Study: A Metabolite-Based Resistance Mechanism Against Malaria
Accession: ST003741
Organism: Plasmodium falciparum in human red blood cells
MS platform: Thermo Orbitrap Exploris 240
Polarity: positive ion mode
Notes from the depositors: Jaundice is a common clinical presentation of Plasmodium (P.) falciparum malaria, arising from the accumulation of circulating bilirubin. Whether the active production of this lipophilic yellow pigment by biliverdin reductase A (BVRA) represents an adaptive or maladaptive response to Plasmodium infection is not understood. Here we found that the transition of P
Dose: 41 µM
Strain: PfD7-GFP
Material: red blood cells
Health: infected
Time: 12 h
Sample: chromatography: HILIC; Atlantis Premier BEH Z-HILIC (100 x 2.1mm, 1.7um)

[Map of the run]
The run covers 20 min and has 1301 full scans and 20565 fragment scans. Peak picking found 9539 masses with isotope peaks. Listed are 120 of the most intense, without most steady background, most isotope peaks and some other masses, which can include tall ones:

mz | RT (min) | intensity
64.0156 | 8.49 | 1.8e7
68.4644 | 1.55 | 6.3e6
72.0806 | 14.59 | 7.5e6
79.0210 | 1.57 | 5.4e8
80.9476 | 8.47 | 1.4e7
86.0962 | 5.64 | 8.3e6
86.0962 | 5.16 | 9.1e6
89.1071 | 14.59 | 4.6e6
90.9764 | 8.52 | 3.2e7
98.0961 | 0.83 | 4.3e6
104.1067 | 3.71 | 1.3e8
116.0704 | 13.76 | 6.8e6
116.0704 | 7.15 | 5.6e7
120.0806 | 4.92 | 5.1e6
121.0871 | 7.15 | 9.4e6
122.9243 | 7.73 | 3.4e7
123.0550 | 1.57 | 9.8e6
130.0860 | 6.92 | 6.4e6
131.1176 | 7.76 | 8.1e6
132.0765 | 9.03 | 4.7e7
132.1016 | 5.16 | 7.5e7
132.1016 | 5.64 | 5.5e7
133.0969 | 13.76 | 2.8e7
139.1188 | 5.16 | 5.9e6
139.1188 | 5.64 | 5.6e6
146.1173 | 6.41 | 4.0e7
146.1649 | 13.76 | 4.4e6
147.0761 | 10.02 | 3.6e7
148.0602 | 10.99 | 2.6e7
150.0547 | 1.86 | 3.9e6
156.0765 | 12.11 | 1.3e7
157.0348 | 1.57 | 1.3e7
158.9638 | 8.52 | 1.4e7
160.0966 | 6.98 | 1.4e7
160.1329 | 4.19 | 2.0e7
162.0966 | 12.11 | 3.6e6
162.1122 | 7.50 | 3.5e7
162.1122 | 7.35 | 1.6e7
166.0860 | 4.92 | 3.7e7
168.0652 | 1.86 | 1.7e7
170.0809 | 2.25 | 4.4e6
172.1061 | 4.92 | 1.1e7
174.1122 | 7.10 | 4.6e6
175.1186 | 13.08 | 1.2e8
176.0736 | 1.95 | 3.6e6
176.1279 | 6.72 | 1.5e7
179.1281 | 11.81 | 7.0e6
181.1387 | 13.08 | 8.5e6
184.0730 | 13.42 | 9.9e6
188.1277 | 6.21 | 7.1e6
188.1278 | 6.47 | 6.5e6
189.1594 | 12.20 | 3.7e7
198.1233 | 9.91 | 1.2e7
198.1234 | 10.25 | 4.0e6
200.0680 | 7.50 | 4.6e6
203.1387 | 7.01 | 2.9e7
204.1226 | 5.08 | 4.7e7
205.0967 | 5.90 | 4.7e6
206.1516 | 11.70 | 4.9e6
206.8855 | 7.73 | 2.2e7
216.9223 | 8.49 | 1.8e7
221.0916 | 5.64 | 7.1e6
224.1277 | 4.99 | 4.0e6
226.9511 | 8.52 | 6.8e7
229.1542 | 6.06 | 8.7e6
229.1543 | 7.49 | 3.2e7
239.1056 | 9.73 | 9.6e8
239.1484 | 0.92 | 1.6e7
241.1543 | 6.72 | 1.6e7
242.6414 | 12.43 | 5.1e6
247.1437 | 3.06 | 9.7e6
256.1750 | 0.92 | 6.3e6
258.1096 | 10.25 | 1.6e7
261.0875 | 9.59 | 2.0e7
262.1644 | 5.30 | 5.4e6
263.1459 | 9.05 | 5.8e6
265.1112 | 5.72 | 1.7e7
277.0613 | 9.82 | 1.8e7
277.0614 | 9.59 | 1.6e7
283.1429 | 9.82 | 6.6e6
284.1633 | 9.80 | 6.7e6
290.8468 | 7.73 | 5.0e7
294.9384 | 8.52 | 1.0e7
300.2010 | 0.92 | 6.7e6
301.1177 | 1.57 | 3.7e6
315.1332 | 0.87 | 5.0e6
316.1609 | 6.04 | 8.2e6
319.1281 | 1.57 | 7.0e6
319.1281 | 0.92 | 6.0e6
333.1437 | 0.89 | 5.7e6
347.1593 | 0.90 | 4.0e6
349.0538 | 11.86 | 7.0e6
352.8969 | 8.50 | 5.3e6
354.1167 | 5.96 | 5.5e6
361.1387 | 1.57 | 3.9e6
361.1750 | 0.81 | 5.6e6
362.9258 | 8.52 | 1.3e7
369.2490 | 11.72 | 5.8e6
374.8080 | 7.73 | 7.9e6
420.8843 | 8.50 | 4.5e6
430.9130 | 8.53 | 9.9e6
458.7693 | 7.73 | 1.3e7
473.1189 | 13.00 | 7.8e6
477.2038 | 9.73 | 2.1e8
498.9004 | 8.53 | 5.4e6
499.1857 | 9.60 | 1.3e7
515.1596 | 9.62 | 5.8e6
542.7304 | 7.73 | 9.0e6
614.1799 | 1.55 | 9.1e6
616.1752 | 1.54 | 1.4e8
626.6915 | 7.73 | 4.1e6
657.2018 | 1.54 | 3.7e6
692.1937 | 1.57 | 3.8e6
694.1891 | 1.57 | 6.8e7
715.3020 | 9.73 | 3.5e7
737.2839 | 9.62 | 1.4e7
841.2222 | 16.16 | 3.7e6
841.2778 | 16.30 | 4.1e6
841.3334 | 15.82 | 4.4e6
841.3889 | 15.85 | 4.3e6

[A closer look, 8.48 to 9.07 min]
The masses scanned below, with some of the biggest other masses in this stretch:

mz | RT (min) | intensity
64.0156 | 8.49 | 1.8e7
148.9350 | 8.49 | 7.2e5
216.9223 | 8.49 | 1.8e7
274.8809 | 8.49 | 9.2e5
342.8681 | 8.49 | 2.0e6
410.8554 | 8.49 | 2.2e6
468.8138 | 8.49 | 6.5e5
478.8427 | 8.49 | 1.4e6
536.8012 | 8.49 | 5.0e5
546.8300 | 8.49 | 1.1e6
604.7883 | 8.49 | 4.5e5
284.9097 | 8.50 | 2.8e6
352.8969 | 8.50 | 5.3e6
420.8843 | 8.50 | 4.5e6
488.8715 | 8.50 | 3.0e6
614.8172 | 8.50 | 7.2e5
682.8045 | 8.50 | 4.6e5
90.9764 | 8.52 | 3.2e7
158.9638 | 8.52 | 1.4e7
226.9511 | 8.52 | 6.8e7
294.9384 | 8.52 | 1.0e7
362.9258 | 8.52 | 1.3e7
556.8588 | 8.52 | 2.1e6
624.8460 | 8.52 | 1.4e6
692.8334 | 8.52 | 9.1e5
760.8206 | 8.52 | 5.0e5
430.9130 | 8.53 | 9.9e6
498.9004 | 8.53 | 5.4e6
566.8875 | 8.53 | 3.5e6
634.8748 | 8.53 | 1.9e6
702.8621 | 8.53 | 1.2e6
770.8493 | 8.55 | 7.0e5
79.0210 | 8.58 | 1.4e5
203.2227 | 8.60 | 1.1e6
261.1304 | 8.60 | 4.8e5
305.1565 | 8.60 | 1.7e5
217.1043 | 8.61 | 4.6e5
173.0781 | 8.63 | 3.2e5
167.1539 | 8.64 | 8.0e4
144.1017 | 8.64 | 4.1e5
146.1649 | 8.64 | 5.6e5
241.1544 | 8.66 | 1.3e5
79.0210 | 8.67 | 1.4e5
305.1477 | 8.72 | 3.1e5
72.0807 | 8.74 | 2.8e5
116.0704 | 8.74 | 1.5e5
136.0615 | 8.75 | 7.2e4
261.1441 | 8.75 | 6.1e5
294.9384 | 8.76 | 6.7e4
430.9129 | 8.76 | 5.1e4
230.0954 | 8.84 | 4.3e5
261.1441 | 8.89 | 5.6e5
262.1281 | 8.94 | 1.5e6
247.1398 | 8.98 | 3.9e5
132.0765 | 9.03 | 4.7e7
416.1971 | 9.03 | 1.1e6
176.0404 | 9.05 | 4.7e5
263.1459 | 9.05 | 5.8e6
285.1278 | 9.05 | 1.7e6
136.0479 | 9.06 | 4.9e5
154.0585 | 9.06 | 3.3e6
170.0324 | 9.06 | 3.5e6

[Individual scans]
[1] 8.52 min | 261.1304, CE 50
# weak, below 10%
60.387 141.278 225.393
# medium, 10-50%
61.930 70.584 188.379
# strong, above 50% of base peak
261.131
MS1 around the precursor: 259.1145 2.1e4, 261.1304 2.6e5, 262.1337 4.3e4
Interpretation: The ion is C10H22NaO6+. Another ion of the same compound would help confirm this.

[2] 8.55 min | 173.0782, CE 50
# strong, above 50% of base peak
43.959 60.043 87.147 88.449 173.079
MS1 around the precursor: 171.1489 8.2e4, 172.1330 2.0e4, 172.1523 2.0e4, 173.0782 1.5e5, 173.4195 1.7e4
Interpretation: The ion is C6H14NaO4+. Another ion of the same compound would help confirm this. Much of the strong signal is not assigned to this ion.

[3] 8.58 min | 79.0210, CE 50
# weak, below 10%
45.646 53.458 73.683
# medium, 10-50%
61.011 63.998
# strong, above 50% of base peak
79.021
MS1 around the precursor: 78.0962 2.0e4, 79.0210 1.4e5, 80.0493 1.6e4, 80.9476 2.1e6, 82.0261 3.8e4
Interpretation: Best structure, with high confidence: Dimethyl sulfoxide, C[S+](C)[O-] (C2H6OS, [M+H]+).
Structure candidates for C2H6OS [M+H]+, most likely first: Dimethyl sulfoxide, C[S+](C)[O-] (0.90) | other (0.10)
Peaks: m/z 79.021 C2H7OS+ precursor | m/z 61.011 C2H5S+ loss of H2O

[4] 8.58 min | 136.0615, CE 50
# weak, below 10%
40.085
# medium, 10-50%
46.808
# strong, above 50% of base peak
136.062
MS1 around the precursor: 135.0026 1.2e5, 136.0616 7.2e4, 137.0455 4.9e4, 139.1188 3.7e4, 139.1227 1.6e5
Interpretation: The ion is C5H6N5+. A better scan would help confirm this.

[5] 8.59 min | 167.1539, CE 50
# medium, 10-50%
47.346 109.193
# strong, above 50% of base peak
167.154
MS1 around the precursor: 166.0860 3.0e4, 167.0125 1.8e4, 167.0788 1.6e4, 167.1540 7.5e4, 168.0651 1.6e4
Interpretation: Tentative composition C10H19N2+. A better scan would help confirm this.

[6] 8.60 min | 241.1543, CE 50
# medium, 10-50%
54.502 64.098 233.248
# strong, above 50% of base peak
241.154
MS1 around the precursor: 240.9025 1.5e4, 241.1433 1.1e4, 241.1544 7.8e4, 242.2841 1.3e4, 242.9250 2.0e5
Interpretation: The ion is C12H21N2O3+. A better scan would help confirm this.

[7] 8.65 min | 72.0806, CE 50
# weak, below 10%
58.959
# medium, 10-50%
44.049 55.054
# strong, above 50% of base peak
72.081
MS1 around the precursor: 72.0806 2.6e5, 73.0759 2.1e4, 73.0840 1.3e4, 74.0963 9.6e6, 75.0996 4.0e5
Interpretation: C4H10N+; most likely C4H9N as [M+H]+. No structure assigned.
Structure candidates for C4H9N [M+H]+, most likely first: Pyrrolidine, C1CCNC1 (0.18) | other (0.82)
Peaks: m/z 72.081 C4H10N+ precursor | m/z 55.054 C4H7+ loss of NH3 | m/z 44.049 C2H6N+ loss of C2H4

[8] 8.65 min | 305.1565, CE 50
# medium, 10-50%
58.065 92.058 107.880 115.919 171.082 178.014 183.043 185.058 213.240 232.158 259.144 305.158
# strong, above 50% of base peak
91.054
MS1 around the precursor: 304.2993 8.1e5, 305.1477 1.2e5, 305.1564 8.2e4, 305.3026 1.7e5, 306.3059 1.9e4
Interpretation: By mass alone: 91.054 C7H7+, 58.065 C3H8N+. The spectrum may be mixed.

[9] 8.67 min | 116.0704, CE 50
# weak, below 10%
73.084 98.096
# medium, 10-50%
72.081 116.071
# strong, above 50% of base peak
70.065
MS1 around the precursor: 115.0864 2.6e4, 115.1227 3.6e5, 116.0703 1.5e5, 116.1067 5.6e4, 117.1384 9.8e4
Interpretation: Best structure, with high confidence: Proline, O=C(O)C1CCCN1 (C5H9NO2, [M+H]+). Class: Carboxylic acids and derivatives.
Structure candidates for C5H9NO2 [M+H]+, most likely first: Proline, O=C(O)C1CCCN1 (0.95) | other (0.05)
Peaks: m/z 116.071 C5H10NO2+ precursor | m/z 72.081 C4H10N+ loss of CO2 | m/z 70.065 C4H8N+ pyrrolinium (proline/pyrrolidine immonium)

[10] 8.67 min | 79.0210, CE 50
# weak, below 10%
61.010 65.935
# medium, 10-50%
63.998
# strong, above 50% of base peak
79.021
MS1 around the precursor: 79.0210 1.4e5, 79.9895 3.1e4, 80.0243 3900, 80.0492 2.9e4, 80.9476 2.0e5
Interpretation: The ion is C2H7OS+.
Structure candidates for C2H6OS [M+H]+, most likely first: Dimethyl sulfoxide, C[S+](C)[O-] (0.37) | 2-Mercaptoethanol, OCCS (0.07) | 1-sulfanylethanol, CC(O)S (0.05) | other (0.51)
Peaks: m/z 79.021 C2H7OS+ precursor | m/z 61.010 C2H5S+ loss of H2O

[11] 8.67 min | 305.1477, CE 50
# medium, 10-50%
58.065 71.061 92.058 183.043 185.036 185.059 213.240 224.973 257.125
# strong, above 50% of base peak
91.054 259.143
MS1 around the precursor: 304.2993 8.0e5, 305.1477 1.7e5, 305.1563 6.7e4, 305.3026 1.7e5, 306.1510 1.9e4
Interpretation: Losses from the precursor: CH2O2 to 259.143. By mass alone: 91.054 C7H7+, 58.065 C3H8N+. The spectrum may be mixed.

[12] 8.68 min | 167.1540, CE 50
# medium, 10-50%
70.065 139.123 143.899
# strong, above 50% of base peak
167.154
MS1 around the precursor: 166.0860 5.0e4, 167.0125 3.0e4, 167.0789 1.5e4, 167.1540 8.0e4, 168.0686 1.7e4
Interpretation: The ion is C10H19N2+.
Peaks: m/z 167.154 C10H19N2+ precursor | m/z 139.123 C8H15N2+ loss of C2H4 | m/z 70.065 C4H8N+ loss of C6H11N

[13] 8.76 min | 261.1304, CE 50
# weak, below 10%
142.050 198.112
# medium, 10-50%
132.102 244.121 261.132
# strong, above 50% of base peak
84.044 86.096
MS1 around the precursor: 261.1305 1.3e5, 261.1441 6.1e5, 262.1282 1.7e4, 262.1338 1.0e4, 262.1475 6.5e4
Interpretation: By mass alone: 132.102 C6H14NO2+, 86.096 C5H12N+, 84.044 C4H6NO+. The spectrum may be mixed.

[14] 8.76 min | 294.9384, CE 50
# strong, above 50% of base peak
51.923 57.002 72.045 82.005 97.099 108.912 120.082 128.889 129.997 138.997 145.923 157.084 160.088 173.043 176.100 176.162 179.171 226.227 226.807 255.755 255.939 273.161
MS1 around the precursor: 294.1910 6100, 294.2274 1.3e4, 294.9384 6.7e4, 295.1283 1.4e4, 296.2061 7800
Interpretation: Reads as salt cluster ion. A better scan would help confirm this.

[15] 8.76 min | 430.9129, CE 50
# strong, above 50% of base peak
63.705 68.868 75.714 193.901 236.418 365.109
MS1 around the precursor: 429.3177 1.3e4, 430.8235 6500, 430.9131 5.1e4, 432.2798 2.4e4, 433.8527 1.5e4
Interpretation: Reads as salt cluster ion. A better scan would help confirm this.

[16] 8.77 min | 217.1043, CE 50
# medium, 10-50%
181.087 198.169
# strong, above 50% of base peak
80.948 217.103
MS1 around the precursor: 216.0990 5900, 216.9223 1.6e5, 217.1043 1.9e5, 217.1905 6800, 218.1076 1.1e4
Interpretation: Reads as inorganic or metal-containing ion. A better scan would help confirm this.

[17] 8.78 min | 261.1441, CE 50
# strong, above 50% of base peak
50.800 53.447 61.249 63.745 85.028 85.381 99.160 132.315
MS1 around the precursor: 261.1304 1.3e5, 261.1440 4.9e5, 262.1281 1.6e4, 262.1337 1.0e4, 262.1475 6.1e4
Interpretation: The ion is C11H21N2O5+. A better scan would help confirm this. Much of the strong signal is not assigned to this ion.

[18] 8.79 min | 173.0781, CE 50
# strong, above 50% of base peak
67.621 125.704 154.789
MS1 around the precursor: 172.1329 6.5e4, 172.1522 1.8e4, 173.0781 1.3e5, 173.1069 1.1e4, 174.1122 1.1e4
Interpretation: The ion is C6H14NaO4+. Another ion of the same compound would help confirm this. Much of the strong signal is not assigned to this ion.

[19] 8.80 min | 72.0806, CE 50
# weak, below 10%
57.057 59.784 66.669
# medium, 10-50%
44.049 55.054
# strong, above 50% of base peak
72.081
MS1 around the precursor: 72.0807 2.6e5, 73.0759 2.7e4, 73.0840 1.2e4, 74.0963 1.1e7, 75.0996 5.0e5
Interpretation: C4H10N+; most likely C4H9N as [M+H]+. No structure assigned.
Structure candidates, most likely first: Pyrrolidine, C1CCNC1 as [M+H]+ (0.21) | 1-amino-2-methylpropan-2-ol, CC(C)(O)CN as [M+H-H2O]+ (0.05) | other (0.74)
Peaks: m/z 72.081 C4H10N+ precursor | m/z 55.054 C4H7+ loss of NH3 | m/z 44.049 C2H6N+ loss of C2H4

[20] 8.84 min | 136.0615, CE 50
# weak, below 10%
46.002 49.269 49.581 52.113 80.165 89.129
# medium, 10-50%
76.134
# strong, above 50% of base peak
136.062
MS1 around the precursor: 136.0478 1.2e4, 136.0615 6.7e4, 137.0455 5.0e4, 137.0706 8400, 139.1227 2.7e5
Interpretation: The ion is C5H6N5+. A better scan would help confirm this.

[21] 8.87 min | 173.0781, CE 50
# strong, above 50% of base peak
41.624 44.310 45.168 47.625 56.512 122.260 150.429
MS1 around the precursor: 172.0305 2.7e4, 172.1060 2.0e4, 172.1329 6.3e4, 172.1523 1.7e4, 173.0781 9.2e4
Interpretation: The ion is C6H14NaO4+. Another ion of the same compound would help confirm this. Much of the strong signal is not assigned to this ion.

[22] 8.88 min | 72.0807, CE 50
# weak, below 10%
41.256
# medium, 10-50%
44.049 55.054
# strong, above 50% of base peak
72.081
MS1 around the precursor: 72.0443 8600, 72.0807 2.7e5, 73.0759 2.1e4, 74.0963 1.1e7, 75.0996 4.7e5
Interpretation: C4H10N+; most likely C4H9N as [M+H]+. No structure assigned.
Structure candidates, most likely first: Pyrrolidine, C1CCNC1 as [M+H]+ (0.22) | 1-aminobutan-2-ol, CCC(O)CN as [M+H-H2O]+ (0.03) | other (0.75)
Peaks: m/z 72.081 C4H10N+ precursor | m/z 55.054 C4H7+ loss of NH3 | m/z 44.049 C2H6N+ loss of C2H4

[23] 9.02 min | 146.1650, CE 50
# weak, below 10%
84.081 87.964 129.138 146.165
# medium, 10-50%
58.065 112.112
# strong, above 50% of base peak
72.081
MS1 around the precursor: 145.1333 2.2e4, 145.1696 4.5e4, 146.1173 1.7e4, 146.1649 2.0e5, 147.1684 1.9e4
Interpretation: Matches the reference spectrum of spermidine. Formula C7H19N3, ion [M+H]+, structure NCCCCNCCCN. No standard was run, so an isomer is possible. (Organic nitrogen compounds / Organonitrogen compounds).
Peaks: m/z 146.165 C7H20N3+ precursor | m/z 129.138 C7H17N2+ loss of NH3 | m/z 72.081 C4H10N+ loss of C3H10N2 | m/z 58.065 C3H8N+ loss of C4H12N2

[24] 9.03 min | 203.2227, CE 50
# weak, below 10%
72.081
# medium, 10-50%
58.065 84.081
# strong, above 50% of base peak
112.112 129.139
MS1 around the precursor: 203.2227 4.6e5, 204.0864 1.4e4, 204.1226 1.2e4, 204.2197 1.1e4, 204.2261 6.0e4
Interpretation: Putatively Spermine (C10H26N4, [M+H]+): NCCCNCCCCNCCCN No standard was run, so an isomer is possible. Class: Organic nitrogen compounds > Organonitrogen compounds.
Peaks: m/z 129.139 C7H17N2+ loss of C3H10N2 | m/z 84.081 C5H10N+ | m/z 72.081 C4H10N+ | m/z 58.065 C3H8N+

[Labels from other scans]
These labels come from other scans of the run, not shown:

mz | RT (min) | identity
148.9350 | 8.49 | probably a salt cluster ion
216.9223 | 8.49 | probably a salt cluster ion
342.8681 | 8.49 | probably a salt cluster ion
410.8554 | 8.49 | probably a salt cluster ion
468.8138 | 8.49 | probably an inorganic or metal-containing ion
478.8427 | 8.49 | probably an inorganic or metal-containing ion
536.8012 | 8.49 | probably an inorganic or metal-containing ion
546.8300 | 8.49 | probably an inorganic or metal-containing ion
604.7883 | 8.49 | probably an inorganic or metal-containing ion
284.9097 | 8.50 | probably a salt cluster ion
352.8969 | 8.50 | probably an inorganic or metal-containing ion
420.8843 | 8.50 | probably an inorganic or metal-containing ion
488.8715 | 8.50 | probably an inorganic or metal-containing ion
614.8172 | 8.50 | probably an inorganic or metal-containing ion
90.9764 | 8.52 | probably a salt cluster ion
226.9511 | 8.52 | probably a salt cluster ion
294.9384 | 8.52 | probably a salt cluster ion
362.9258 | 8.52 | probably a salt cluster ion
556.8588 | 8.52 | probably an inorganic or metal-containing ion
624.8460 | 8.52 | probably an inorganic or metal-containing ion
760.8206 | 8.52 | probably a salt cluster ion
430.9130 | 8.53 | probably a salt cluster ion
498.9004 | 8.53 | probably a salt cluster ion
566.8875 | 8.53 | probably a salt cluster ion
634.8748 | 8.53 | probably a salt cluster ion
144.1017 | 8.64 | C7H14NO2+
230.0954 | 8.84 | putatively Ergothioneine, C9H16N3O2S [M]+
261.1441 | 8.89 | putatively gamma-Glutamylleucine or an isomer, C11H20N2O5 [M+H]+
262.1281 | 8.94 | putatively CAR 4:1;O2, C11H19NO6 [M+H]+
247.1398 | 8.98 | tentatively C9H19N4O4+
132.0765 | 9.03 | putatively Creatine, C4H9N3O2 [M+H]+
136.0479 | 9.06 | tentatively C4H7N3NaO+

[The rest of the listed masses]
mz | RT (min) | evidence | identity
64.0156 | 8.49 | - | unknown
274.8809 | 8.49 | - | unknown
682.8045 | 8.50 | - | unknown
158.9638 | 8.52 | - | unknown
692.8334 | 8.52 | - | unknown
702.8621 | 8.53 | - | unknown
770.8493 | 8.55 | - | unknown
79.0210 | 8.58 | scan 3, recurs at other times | Dimethyl sulfoxide, C2H6OS [M+H]+, usually a lab contaminant (perhaps background, or a peak's tail)
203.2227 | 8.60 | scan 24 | putatively Spermine, C10H26N4 [M+H]+
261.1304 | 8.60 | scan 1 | probably C10H22NaO6+
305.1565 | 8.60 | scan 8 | unknown
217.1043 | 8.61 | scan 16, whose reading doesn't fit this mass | unknown
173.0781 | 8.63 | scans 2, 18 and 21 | probably C6H14NaO4+ (the spectrum may be mixed)
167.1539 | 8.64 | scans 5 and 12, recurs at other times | tentatively C10H19N2+ (perhaps background, or a peak's tail)
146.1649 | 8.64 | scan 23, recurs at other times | putatively spermidine, C7H19N3 [M+H]+ (perhaps background, or a peak's tail)
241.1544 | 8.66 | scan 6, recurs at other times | probably C12H21N2O3+ (perhaps background, or a peak's tail)
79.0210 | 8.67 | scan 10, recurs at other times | C2H7OS+ (perhaps background, or a peak's tail)
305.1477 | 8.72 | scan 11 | unknown
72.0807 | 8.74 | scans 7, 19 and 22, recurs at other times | probably C4H9N [M+H]+ (perhaps background, or a peak's tail)
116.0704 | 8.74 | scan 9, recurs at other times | Proline, C5H9NO2 [M+H]+ (perhaps background, or a peak's tail)
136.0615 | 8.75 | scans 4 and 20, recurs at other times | probably C5H6N5+ (perhaps background, or a peak's tail)
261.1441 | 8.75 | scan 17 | probably C11H21N2O5+ (the spectrum may be mixed)
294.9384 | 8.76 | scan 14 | probably a salt cluster ion
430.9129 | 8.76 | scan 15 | probably a salt cluster ion
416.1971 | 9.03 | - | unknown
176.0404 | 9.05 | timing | probably [M+2Na-H]+ of the molecule that gives 132.0765 (putatively Creatine)
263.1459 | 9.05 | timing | probably [2M+H]+ of the molecule that gives 132.0765 (putatively Creatine)
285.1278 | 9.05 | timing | probably [2M+Na]+ of the molecule that gives 132.0765 (putatively Creatine)
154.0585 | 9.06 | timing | probably [M+Na]+ of the molecule that gives 132.0765 (putatively Creatine)
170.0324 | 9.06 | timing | probably [M+K]+ of the molecule that gives 132.0765 (putatively Creatine)

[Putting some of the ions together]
- At 9.03 min, 6 masses probably come from one molecule, putatively Creatine (C4H9N3O2): 132.0765 [M+H]+, 154.0585 [M+Na]+, 170.0324 [M+K]+, 176.0404 [M+2Na-H]+, 263.1459 [2M+H]+ and 285.1278 [2M+Na]+.